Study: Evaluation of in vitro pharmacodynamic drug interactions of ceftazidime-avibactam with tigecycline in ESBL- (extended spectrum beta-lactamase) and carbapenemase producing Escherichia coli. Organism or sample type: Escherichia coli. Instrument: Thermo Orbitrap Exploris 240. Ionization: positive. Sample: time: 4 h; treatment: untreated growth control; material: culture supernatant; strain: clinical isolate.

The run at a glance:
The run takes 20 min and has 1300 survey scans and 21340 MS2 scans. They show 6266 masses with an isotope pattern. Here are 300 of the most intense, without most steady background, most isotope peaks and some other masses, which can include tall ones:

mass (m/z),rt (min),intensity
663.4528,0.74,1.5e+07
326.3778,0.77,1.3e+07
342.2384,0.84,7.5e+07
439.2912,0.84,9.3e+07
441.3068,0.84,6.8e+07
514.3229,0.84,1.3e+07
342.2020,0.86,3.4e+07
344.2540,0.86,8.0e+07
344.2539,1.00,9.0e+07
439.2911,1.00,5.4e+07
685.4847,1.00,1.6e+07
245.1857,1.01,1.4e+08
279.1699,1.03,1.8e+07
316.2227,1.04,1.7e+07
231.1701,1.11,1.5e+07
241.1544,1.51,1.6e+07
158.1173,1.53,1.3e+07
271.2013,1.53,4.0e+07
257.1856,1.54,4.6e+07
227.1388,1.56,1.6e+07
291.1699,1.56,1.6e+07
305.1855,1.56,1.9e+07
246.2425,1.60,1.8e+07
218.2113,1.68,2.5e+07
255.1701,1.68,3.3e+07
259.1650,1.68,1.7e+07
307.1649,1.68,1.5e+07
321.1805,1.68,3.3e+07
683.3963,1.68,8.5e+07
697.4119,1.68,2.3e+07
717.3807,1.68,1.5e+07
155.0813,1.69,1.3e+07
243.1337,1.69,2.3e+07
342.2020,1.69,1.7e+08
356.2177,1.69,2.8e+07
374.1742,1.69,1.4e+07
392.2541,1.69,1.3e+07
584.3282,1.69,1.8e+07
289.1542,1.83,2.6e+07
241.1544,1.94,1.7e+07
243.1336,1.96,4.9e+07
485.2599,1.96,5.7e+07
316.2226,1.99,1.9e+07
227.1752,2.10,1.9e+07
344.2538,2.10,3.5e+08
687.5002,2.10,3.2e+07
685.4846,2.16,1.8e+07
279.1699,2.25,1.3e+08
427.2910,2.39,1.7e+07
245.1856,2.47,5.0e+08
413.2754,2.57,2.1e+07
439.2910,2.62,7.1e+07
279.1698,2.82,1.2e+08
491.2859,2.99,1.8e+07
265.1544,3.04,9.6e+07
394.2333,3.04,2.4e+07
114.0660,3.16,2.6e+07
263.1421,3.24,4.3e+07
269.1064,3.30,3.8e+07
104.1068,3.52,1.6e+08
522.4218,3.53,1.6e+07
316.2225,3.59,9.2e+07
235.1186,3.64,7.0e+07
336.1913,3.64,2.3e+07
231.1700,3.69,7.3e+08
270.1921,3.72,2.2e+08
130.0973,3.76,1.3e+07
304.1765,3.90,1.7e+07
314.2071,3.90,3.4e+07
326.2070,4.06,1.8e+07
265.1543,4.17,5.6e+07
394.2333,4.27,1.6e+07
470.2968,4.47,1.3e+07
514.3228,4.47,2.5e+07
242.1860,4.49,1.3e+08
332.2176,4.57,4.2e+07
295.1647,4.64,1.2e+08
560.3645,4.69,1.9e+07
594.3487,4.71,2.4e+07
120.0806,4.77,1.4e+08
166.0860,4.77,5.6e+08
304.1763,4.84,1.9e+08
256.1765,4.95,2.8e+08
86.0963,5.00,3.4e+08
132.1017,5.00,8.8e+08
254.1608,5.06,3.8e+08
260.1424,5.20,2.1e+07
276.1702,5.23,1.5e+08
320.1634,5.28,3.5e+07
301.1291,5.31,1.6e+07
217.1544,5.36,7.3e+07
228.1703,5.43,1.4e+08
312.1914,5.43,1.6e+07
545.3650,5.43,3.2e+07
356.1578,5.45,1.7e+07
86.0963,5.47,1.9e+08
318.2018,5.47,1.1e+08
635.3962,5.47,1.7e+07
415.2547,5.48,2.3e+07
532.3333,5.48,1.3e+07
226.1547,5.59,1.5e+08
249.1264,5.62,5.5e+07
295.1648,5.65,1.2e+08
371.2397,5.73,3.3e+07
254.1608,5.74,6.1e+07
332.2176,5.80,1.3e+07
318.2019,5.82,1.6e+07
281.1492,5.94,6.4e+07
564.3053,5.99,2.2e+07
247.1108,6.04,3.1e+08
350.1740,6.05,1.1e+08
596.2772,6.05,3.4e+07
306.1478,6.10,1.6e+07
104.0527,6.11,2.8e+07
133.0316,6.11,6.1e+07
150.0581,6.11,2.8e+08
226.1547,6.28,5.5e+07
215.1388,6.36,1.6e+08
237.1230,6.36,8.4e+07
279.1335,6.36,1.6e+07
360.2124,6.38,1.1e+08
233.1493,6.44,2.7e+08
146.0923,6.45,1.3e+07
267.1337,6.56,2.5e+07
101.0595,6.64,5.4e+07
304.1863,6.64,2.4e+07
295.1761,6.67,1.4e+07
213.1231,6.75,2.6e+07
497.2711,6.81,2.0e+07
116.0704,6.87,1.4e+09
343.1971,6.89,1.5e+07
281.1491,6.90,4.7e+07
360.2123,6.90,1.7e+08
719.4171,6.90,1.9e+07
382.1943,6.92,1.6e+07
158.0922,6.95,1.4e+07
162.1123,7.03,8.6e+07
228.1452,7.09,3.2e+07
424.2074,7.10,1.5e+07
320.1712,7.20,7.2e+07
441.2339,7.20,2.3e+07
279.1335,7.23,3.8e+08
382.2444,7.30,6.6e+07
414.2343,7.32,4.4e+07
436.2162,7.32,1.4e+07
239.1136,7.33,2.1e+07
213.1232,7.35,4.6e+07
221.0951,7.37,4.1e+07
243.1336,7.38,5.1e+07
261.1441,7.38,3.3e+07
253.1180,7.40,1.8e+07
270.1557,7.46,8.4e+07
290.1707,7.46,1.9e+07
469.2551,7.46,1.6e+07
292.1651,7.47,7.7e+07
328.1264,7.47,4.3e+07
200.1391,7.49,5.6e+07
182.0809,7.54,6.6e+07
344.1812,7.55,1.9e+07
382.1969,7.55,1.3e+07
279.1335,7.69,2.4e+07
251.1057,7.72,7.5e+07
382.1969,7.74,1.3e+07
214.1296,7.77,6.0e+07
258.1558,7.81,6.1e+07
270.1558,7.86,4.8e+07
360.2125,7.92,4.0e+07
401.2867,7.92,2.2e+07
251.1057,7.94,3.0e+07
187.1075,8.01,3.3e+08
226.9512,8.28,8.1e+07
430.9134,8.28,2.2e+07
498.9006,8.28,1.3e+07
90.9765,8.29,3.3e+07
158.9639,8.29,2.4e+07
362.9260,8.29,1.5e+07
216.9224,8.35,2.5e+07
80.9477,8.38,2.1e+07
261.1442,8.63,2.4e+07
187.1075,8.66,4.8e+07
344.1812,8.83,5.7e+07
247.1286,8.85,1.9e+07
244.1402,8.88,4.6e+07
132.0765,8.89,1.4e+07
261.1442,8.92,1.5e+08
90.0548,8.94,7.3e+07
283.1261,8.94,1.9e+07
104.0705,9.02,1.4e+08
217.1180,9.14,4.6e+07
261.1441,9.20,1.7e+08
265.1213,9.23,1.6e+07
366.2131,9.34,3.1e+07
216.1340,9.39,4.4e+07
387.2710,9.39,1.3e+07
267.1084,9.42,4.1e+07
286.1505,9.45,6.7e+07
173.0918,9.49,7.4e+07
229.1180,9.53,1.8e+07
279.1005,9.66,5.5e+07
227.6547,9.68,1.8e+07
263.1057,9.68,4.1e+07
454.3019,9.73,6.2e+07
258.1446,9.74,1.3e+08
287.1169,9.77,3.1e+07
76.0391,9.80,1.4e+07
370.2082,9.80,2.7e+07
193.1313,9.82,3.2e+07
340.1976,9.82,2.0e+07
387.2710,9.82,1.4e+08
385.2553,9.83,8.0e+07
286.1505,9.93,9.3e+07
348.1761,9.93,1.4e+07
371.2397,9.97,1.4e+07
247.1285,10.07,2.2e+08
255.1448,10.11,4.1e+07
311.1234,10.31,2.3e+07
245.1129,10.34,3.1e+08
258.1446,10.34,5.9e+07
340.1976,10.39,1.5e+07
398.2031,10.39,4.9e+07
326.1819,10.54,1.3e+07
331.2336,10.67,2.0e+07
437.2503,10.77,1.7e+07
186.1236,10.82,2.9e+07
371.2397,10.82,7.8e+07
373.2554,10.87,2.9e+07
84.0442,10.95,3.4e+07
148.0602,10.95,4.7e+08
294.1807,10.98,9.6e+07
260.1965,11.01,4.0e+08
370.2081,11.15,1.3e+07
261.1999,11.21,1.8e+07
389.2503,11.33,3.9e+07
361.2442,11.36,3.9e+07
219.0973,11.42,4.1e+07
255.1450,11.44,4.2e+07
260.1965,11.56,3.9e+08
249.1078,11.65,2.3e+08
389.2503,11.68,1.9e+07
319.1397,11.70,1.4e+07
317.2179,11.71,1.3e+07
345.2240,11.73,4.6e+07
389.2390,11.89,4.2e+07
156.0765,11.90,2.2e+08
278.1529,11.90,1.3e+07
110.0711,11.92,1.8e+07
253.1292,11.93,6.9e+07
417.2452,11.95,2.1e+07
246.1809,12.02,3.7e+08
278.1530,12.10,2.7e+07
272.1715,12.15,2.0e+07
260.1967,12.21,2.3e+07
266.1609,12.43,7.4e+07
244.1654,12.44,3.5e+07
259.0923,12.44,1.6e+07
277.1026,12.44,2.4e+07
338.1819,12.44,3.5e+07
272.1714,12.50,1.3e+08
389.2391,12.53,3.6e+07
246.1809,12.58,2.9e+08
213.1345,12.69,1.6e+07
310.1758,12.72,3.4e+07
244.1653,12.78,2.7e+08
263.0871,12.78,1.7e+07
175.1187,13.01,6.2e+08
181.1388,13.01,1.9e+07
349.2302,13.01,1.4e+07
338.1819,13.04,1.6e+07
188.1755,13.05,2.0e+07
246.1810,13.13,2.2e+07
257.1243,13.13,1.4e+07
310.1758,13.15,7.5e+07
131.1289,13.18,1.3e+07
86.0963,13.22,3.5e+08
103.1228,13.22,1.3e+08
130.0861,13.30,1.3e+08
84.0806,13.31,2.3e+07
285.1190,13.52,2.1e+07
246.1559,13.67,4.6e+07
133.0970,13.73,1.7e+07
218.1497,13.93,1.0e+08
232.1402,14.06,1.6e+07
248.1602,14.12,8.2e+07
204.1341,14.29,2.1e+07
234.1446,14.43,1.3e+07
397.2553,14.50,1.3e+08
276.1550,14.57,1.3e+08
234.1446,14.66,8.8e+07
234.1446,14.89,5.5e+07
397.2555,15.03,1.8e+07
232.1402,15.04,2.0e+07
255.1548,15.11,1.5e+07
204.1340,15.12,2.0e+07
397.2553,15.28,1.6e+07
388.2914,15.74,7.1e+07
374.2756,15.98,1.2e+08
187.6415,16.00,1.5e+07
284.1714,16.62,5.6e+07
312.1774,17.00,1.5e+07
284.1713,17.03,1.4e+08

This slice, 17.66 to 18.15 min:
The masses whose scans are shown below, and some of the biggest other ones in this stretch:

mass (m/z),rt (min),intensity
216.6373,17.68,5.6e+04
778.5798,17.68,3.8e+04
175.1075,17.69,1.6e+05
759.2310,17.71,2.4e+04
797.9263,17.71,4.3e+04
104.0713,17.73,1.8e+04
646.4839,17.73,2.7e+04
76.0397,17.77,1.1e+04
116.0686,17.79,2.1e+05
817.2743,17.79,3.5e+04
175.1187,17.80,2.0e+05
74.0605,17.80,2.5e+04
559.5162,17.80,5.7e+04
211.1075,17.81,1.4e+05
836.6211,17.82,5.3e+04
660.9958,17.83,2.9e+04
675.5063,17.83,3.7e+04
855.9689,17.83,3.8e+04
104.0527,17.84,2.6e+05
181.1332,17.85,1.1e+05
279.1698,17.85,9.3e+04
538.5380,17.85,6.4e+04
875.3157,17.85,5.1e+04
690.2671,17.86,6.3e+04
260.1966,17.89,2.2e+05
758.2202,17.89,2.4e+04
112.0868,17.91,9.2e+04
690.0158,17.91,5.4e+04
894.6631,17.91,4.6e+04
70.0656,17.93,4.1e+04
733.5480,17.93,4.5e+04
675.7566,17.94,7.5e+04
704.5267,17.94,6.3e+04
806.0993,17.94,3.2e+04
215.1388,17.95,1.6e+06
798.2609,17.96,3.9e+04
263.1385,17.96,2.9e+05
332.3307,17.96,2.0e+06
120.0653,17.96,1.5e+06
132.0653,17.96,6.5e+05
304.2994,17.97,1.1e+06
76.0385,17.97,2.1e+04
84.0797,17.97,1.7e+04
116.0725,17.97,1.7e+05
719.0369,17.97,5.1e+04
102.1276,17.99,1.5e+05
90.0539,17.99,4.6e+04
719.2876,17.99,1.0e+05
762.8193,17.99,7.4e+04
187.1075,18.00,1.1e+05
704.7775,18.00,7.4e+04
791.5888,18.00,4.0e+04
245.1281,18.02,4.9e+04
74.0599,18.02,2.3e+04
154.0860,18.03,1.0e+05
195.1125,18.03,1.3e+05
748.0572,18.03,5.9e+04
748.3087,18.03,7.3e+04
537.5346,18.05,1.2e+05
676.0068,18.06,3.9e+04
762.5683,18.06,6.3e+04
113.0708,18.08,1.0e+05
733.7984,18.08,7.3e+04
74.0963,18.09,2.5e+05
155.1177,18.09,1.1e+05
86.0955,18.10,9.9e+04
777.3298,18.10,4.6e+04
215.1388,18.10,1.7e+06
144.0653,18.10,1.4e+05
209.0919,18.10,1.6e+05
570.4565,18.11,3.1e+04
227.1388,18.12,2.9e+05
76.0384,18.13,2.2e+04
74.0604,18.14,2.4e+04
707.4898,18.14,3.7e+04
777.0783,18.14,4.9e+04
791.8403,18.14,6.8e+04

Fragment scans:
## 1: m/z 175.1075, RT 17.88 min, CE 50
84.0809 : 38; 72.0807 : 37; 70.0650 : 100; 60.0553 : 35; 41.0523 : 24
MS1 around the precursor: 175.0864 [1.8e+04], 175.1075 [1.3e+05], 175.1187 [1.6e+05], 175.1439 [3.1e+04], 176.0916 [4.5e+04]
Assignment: Ion C7H15N2O3+, likely [M+H]+ of C7H14N2O3; structure open. (p = 0.84) Class: Carboxylic acids and derivatives. The spectrum may be mixed.
Peaks: 84.0809: C5H10N+ (C2H5NO3 lost); 72.0807: C4H10N+; 70.0650: C4H8N+

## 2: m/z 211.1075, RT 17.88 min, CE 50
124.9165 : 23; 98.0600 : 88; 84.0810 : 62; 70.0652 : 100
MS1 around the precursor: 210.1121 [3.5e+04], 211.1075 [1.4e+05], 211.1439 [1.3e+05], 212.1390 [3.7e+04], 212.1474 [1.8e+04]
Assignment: Ion C10H15N2O3+, likely [M+H]+ of C10H14N2O3; structure open. (p = 0.86) The spectrum may be mixed.
Peaks: 98.0600: C5H8NO+; 84.0810: C5H10N+; 70.0652: C4H8N+

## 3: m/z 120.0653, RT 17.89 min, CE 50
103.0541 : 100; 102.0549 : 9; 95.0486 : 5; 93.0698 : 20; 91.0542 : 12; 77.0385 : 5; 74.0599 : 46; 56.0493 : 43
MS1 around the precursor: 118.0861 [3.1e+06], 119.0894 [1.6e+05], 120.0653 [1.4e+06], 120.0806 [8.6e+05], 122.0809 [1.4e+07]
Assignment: Composition C4H10NO3+; not identified further.

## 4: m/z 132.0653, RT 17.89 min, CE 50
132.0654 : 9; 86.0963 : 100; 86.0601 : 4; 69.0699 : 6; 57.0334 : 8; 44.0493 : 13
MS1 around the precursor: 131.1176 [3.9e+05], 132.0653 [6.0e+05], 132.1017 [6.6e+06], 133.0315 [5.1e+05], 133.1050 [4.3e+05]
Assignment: Composition C5H10NO3+; not identified further. Some main peaks are unassigned, so the spectrum may be mixed. The spectrum may be mixed.

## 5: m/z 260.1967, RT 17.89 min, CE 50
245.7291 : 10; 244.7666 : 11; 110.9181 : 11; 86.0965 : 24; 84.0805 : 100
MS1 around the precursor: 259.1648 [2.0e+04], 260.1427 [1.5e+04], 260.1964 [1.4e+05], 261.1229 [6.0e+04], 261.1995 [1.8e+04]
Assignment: Likely H-Lys-Leu-OH, CC(C)CC(NC(=O)C(N)CCCCN)C(=O)O or a close isomer (C12H25N3O3, [M+H]+). (p = 0.78). Class: Carboxylic acids and derivatives.
Candidates for C12H25N3O3 [M+H]+, with the chance of each: H-Lys-Leu-OH, CC(C)CC(NC(=O)C(N)CCCCN)C(=O)O 0.29; something else 0.71
Peaks: 86.0965: C5H12N+; 84.0805: C5H10N+

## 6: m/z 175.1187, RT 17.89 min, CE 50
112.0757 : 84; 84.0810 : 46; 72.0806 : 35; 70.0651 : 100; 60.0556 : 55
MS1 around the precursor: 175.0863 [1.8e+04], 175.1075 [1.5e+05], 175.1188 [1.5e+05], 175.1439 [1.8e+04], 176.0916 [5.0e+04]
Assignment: [M+H]+ of C6H14N4O2, probably Arginine, NC(N)=NCCCC(N)C(=O)O. (p = 0.75) Class: Carboxylic acids and derivatives. The spectrum may be mixed.
Candidates for C6H14N4O2 [M+H]+, with the chance of each: Arginine, NC(N)=NCCCC(N)C(=O)O 0.75; something else 0.25
Peaks: 84.0810: C5H10N+ (CH5N3O2 lost); 72.0806: C4H10N+; 70.0651: C4H8N+

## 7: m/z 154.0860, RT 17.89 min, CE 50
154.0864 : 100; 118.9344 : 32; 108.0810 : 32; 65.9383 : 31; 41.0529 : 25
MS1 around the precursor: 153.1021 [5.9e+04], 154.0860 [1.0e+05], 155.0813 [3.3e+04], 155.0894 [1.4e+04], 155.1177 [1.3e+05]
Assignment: Ion C8H12NO2+, likely [M+H]+ of C8H11NO2; structure open.

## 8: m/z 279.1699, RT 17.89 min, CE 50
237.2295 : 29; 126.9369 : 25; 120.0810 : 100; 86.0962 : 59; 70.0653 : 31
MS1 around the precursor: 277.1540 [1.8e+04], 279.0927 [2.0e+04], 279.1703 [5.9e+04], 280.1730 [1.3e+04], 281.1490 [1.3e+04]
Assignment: Ion C15H23N2O3+, likely [M+H]+ of C15H22N2O3; structure open. (p = 0.91). Class: Carboxylic acids and derivatives.
Candidates for C15H22N2O3 [M+H]+, with the chance of each: H-Leu-Phe-OH, CC(C)CC(N)C(=O)NC(Cc1ccccc1)C(=O)O 0.15; something else 0.85
Peaks: 120.0810: C8H10N+; 86.0962: C5H12N+; 70.0653: C4H8N+

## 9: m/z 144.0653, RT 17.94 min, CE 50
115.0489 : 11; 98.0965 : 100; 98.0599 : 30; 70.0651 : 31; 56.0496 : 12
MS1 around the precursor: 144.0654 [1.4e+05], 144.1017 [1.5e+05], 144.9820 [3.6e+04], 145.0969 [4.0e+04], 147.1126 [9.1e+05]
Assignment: Ion C6H10NO3+, likely [M+H]+ of C6H9NO3; structure open. Some main peaks are unassigned, so the spectrum may be mixed. The spectrum may be mixed.

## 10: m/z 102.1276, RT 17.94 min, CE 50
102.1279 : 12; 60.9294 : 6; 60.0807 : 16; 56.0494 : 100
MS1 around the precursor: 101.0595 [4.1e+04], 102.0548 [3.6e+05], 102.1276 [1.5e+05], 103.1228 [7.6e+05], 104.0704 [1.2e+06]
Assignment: Ion C6H16N+, likely [M+H]+ of C6H15N; structure open. The spectrum may be mixed.

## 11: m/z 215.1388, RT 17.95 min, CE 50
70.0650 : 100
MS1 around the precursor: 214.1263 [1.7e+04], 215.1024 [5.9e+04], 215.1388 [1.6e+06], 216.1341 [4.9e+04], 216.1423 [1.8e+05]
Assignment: Likely H-Pro-Val-OH, CC(C)C(NC(=O)C1CCCN1)C(=O)O or a close isomer (C10H18N2O3, [M+H]+). (p = 0.78). Class: Carboxylic acids and derivatives.
Peaks: 70.0650: C4H8N+

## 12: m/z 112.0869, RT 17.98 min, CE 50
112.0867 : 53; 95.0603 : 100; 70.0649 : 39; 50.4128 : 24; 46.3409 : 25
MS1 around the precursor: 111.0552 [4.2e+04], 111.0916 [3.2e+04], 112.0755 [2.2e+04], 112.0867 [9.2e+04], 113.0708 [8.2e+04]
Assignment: Ion C5H10N3+, likely [M+H]+ of C5H9N3; structure open. (p = 0.98).
Candidates for C5H9N3 [M+H]+, with the chance of each: 2,5-dihydropyrrole-1-carboximidamide, N=C(N)N1CC=CC1 0.21; 5-imino-3,4-dihydro-2H-pyridin-6-amine, N=C1CCCN=C1N 0.07; 6-methyl-4,5-dihydropyrimidin-2-amine, CC1=NC(N)=NCC1 0.07; Histamine, NCCc1c[nH]cn1 0.03; something else 0.62
Peaks: 112.0867: C5H10N3+ precursor; 95.0603: C5H7N2+ (NH3 lost); 70.0649: C4H8N+ (CH2N2 lost)

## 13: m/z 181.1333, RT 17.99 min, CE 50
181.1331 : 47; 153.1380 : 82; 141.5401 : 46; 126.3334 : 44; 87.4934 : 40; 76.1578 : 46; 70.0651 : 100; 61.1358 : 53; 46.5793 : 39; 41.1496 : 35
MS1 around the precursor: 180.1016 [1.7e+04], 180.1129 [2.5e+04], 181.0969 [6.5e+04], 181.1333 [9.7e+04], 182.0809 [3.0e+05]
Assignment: Composition C10H17N2O+; not identified further. Some main peaks are unassigned, so the spectrum may be mixed.

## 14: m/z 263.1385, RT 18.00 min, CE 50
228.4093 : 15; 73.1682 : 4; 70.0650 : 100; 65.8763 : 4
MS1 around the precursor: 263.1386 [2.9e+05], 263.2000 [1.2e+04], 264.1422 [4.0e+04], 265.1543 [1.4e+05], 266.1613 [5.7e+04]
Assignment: Composition C14H19N2O3+; not identified further. A better scan would help confirm this. (p = 0.95).
Candidates for C14H18N2O3 [M+H]+, with the chance of each: Prolylyphenylalanine, O=C(O)C(Cc1ccccc1)NC(=O)C1CCCN1 0.24; something else 0.76
Peaks: 70.0650: C4H8N+

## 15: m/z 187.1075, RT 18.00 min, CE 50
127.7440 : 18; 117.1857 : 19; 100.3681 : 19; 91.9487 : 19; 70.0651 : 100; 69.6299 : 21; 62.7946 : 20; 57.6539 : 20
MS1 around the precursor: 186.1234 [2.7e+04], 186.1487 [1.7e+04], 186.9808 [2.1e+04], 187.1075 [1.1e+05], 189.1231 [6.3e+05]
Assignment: Tentative composition C8H15N2O3+. Some main peaks are unassigned, so the spectrum may be mixed.

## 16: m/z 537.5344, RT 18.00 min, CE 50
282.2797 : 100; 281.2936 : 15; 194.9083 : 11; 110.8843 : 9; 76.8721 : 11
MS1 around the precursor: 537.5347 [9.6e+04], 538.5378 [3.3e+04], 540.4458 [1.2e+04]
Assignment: Composition C34H69N2O2+; not identified further. (p = 0.93).
Peaks: 282.2797: C18H36NO+

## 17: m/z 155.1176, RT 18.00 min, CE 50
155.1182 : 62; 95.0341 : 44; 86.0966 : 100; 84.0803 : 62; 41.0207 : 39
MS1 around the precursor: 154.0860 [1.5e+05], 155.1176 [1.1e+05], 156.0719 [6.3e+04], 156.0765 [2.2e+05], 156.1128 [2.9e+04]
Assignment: Composition C8H15N2O+; not identified further. (p = 0.99).
Peaks: 155.1182: C8H15N2O+ precursor; 86.0966: C5H12N+ (C3H3NO lost); 84.0803: C5H10N+ (C3H5NO lost)

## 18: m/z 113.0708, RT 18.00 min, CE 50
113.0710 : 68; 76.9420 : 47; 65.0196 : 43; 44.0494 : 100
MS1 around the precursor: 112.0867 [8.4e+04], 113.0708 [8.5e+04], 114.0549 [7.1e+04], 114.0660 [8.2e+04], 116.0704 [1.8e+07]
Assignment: Tentative composition C5H9N2O+. (p = 0.90).
Peaks: 113.0710: C5H9N2O+ precursor; 44.0494: C2H6N+ (C3H3NO lost)

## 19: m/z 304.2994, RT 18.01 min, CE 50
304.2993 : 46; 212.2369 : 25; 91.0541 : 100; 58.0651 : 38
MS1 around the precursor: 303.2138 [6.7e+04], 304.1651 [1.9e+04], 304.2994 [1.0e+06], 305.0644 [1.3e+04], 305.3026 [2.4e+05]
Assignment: Benzododecinium, CCCCCCCCCCCC[N+](C)(C)Cc1ccccc1 or a close isomer (C21H38N, [M]+). (p = 0.97). Class: Benzene and substituted derivatives.
Peaks: 304.2993: C21H38N+ precursor; 212.2369: C14H30N+ (C7H8 lost); 91.0541: C7H7+; 58.0651: C3H8N+

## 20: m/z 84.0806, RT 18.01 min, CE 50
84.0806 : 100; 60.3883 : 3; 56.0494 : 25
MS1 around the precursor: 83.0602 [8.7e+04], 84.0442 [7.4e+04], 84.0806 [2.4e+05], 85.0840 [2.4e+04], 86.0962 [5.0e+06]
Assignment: Ion C5H10N+, likely [M+H]+ of C5H9N; structure open. A better scan would help confirm this. (p = 0.82).
Candidates, with the chance of each: Pentanenitrile, CCCCC#N as [M+H]+ 0.17; Prolinol, OCC1CCCN1 as [M+H-H2O]+ 0.03; something else 0.80
Peaks: 84.0806: C5H10N+ precursor; 56.0494: C3H6N+ (C2H4 lost)

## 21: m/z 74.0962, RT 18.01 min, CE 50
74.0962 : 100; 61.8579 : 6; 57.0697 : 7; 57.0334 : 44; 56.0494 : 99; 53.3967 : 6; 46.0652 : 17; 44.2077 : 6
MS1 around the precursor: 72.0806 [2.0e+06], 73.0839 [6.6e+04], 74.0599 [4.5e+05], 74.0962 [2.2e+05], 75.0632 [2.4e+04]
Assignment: Ion C4H12N+, likely [M+H]+ of C4H11N; structure open. The spectrum may be mixed.

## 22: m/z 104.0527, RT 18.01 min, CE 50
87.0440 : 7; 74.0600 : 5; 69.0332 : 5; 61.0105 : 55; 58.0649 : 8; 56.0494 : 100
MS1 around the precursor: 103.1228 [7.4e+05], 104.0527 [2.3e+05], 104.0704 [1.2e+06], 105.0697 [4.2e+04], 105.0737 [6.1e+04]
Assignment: Composition C4H10NS+; not identified further. Possibly formed in the source. (p = 1.00).
Peaks: 61.0105: C2H5S+ (C2H5N lost); 58.0649: C3H8N+ (CH2S lost); 56.0494: C3H6N+ (CH4S lost)

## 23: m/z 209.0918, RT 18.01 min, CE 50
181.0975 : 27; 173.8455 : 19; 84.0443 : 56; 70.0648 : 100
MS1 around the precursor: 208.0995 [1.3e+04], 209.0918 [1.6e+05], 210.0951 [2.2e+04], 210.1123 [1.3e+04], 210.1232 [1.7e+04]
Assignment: Composition C10H13N2O3+; not identified further. (p = 1.00). Class: Carboxylic acids and derivatives.
Candidates, with the chance of each: 1,7-diazatricyclo[7.3.0.03,7]dodecane-2,6,8-trione, O=C1C2CCC(=O)N2C(=O)C2CCCN12 as [M+H]+ 0.21; Cyclo(Pro-Glu), O=C(O)CCC1NC(=O)C2CCCN2C1=O as [M+H-H2O]+ 0.10; PyroGlu-Pro, O=C1CCC(C(=O)N2CCCC2C(=O)O)N1 as [M+H-H2O]+ 0.06; something else 0.63
Peaks: 181.0975: C9H13N2O2+ (CO lost); 84.0443: C4H6NO+; 70.0648: C4H8N+

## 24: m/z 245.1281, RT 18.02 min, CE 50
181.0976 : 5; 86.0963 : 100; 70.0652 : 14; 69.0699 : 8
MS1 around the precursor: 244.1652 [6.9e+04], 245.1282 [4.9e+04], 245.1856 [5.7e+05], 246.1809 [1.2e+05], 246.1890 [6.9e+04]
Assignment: [M+H]+ of C14H16N2O2; a weak lead is cyclo(L-Phe-D-Pro), O=C1NC(Cc2ccccc2)C(=O)N2CCCC12 or something close to it. (p = 0.64) The spectrum may be mixed.
Candidates for C14H16N2O2 [M+H]+, with the chance of each: cyclo(L-Phe-D-Pro), O=C1NC(Cc2ccccc2)C(=O)N2CCCC12 0.33; something else 0.67
Peaks: 181.0976: C9H13N2O2+ (C5H4 lost); 86.0963: C5H12N+; 70.0652: C4H8N+; 69.0699: C5H9+

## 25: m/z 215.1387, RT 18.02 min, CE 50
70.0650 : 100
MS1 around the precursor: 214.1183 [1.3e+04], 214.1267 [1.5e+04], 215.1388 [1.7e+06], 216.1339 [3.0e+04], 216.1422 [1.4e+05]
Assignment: Likely H-Pro-Val-OH, CC(C)C(NC(=O)C1CCCN1)C(=O)O or a close isomer (C10H18N2O3, [M+H]+). (p = 0.78). Class: Carboxylic acids and derivatives.
Peaks: 70.0650: C4H8N+

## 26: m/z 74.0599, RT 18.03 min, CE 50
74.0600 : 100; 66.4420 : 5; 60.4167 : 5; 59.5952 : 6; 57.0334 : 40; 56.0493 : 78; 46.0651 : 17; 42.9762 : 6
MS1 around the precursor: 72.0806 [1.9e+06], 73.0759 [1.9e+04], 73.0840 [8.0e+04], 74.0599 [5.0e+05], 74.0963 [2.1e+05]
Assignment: Ion C3H8NO+, likely [M+H]+ of C3H7NO; structure open. (p = 0.89).
Candidates for C3H7NO [M+H]+, with the chance of each: Aminoacetone, CC(=O)CN 0.39; Propanamide, CCC(N)=O 0.09; 2-aminoprop-2-en-1-ol, C=C(N)CO 0.03; something else 0.49
Peaks: 74.0600: C3H8NO+ precursor; 57.0334: C3H5O+ (NH3 lost); 56.0493: C3H6N+ (H2O lost); 46.0651: C2H8N+ (CO lost)

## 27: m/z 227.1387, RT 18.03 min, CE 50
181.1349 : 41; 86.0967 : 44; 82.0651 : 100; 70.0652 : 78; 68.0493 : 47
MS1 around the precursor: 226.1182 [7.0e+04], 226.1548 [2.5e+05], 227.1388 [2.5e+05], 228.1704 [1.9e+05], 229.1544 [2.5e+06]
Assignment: Ion C11H19N2O3+, likely [M+H]+ of C11H18N2O3; structure open. (p = 0.92).
Peaks: 86.0967: C5H12N+; 82.0651: C5H8N+; 70.0652: C4H8N+; 68.0493: C4H6N+

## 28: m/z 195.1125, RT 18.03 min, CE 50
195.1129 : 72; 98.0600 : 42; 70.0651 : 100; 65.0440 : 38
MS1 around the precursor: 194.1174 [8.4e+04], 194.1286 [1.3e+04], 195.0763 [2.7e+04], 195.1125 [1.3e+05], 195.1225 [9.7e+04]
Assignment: Ion C10H15N2O2+, likely [M+H]+ of C10H14N2O2; structure open. (p = 0.90).
Candidates for C10H14N2O2 [M+H]+, with the chance of each: O=C1C2CCCN2C(=O)C2CCCN12 0.40; something else 0.60
Peaks: 195.1129: C10H15N2O2+ precursor; 98.0600: C5H8NO+ (C5H7NO lost); 70.0651: C4H8N+

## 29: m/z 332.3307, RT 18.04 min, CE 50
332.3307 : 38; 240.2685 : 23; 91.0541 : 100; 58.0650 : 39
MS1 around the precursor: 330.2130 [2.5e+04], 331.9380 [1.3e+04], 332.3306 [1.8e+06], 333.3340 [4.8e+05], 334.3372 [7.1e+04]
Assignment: Composition C23H42N+; not identified further. (p = 1.00). Class: Benzene and substituted derivatives.
Peaks: 332.3307: C23H42N+ precursor; 240.2685: C16H34N+ (C7H8 lost); 91.0541: C7H7+; 58.0650: C3H8N+

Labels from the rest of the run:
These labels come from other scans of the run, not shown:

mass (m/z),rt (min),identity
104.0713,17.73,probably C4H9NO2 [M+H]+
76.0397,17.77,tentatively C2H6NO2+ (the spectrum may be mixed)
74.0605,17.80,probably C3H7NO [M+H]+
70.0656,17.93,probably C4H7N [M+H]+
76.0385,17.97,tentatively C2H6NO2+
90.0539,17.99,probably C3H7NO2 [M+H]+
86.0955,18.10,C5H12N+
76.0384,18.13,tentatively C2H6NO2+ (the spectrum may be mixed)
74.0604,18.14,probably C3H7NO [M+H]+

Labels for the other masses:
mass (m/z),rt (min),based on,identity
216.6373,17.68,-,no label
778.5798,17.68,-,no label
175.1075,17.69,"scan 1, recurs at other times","probably C7H14N2O3 [M+H]+ (the spectrum may be mixed) (perhaps background, or a peak's tail)"
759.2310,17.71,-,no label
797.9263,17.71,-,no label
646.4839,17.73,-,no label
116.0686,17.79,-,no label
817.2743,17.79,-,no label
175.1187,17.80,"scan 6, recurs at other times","likely Arginine, C6H14N4O2 [M+H]+ (the spectrum may be mixed) (perhaps background, or a peak's tail)"
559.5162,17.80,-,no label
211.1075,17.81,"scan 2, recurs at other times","probably C10H14N2O3 [M+H]+ (the spectrum may be mixed) (perhaps background, or a peak's tail)"
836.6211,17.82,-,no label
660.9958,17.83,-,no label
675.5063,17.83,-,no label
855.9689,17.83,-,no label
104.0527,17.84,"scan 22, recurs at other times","C4H10NS+ (perhaps background, or a peak's tail)"
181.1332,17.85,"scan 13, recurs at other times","probably C10H17N2O+ (the spectrum may be mixed) (perhaps background, or a peak's tail)"
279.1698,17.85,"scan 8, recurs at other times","probably C15H22N2O3 [M+H]+ (perhaps background, or a peak's tail)"
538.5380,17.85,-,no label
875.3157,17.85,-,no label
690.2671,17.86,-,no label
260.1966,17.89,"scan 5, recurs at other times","likely H-Lys-Leu-OH or an isomer, C12H25N3O3 [M+H]+ (perhaps background, or a peak's tail)"
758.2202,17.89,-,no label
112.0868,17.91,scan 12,probably C5H9N3 [M+H]+
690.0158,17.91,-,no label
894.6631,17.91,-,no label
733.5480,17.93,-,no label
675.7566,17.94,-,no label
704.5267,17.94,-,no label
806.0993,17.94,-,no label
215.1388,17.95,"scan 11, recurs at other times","likely H-Pro-Val-OH or an isomer, C10H18N2O3 [M+H]+ (perhaps background, or a peak's tail)"
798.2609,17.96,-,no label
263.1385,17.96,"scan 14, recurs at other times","probably C14H19N2O3+ (perhaps background, or a peak's tail)"
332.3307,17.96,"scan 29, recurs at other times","C23H42N+ (perhaps background, or a peak's tail)"
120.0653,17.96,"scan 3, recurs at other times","probably C4H10NO3+ (perhaps background, or a peak's tail)"
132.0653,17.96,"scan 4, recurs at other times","probably C5H10NO3+ (the spectrum may be mixed) (perhaps background, or a peak's tail)"
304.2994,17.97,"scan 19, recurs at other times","Benzododecinium or an isomer, C21H38N [M]+, usually a lab contaminant (perhaps background, or a peak's tail)"
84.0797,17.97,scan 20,probably C5H9N [M+H]+
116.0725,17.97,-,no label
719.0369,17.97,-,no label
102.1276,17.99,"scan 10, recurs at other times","probably C6H15N [M+H]+ (the spectrum may be mixed) (perhaps background, or a peak's tail)"
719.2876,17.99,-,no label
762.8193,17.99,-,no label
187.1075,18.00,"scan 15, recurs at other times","tentatively C8H15N2O3+ (the spectrum may be mixed) (perhaps background, or a peak's tail)"
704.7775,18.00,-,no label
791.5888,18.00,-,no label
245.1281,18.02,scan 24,"tentatively cyclo(L-Phe-D-Pro) or an isomer, C14H16N2O2 [M+H]+ (the spectrum may be mixed)"
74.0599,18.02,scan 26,probably C3H7NO [M+H]+
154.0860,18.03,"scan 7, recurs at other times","probably C8H11NO2 [M+H]+ (perhaps background, or a peak's tail)"
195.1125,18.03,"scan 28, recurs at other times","probably C10H14N2O2 [M+H]+ (perhaps background, or a peak's tail)"
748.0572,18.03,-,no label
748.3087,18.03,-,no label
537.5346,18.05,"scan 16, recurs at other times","C34H69N2O2+ (perhaps background, or a peak's tail)"
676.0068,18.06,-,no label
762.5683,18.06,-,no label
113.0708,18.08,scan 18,tentatively C5H9N2O+
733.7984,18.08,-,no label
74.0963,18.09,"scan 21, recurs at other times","probably C4H11N [M+H]+ (the spectrum may be mixed) (perhaps background, or a peak's tail)"
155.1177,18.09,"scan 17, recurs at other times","C8H15N2O+ (perhaps background, or a peak's tail)"
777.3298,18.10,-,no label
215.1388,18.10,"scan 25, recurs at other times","likely H-Pro-Val-OH or an isomer, C10H18N2O3 [M+H]+ (perhaps background, or a peak's tail)"
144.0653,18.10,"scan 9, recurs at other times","probably C6H9NO3 [M+H]+ (the spectrum may be mixed) (perhaps background, or a peak's tail)"
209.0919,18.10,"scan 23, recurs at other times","C10H13N2O3+ (perhaps background, or a peak's tail)"
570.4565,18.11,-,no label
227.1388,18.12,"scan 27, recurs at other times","probably C11H18N2O3 [M+H]+ (perhaps background, or a peak's tail)"
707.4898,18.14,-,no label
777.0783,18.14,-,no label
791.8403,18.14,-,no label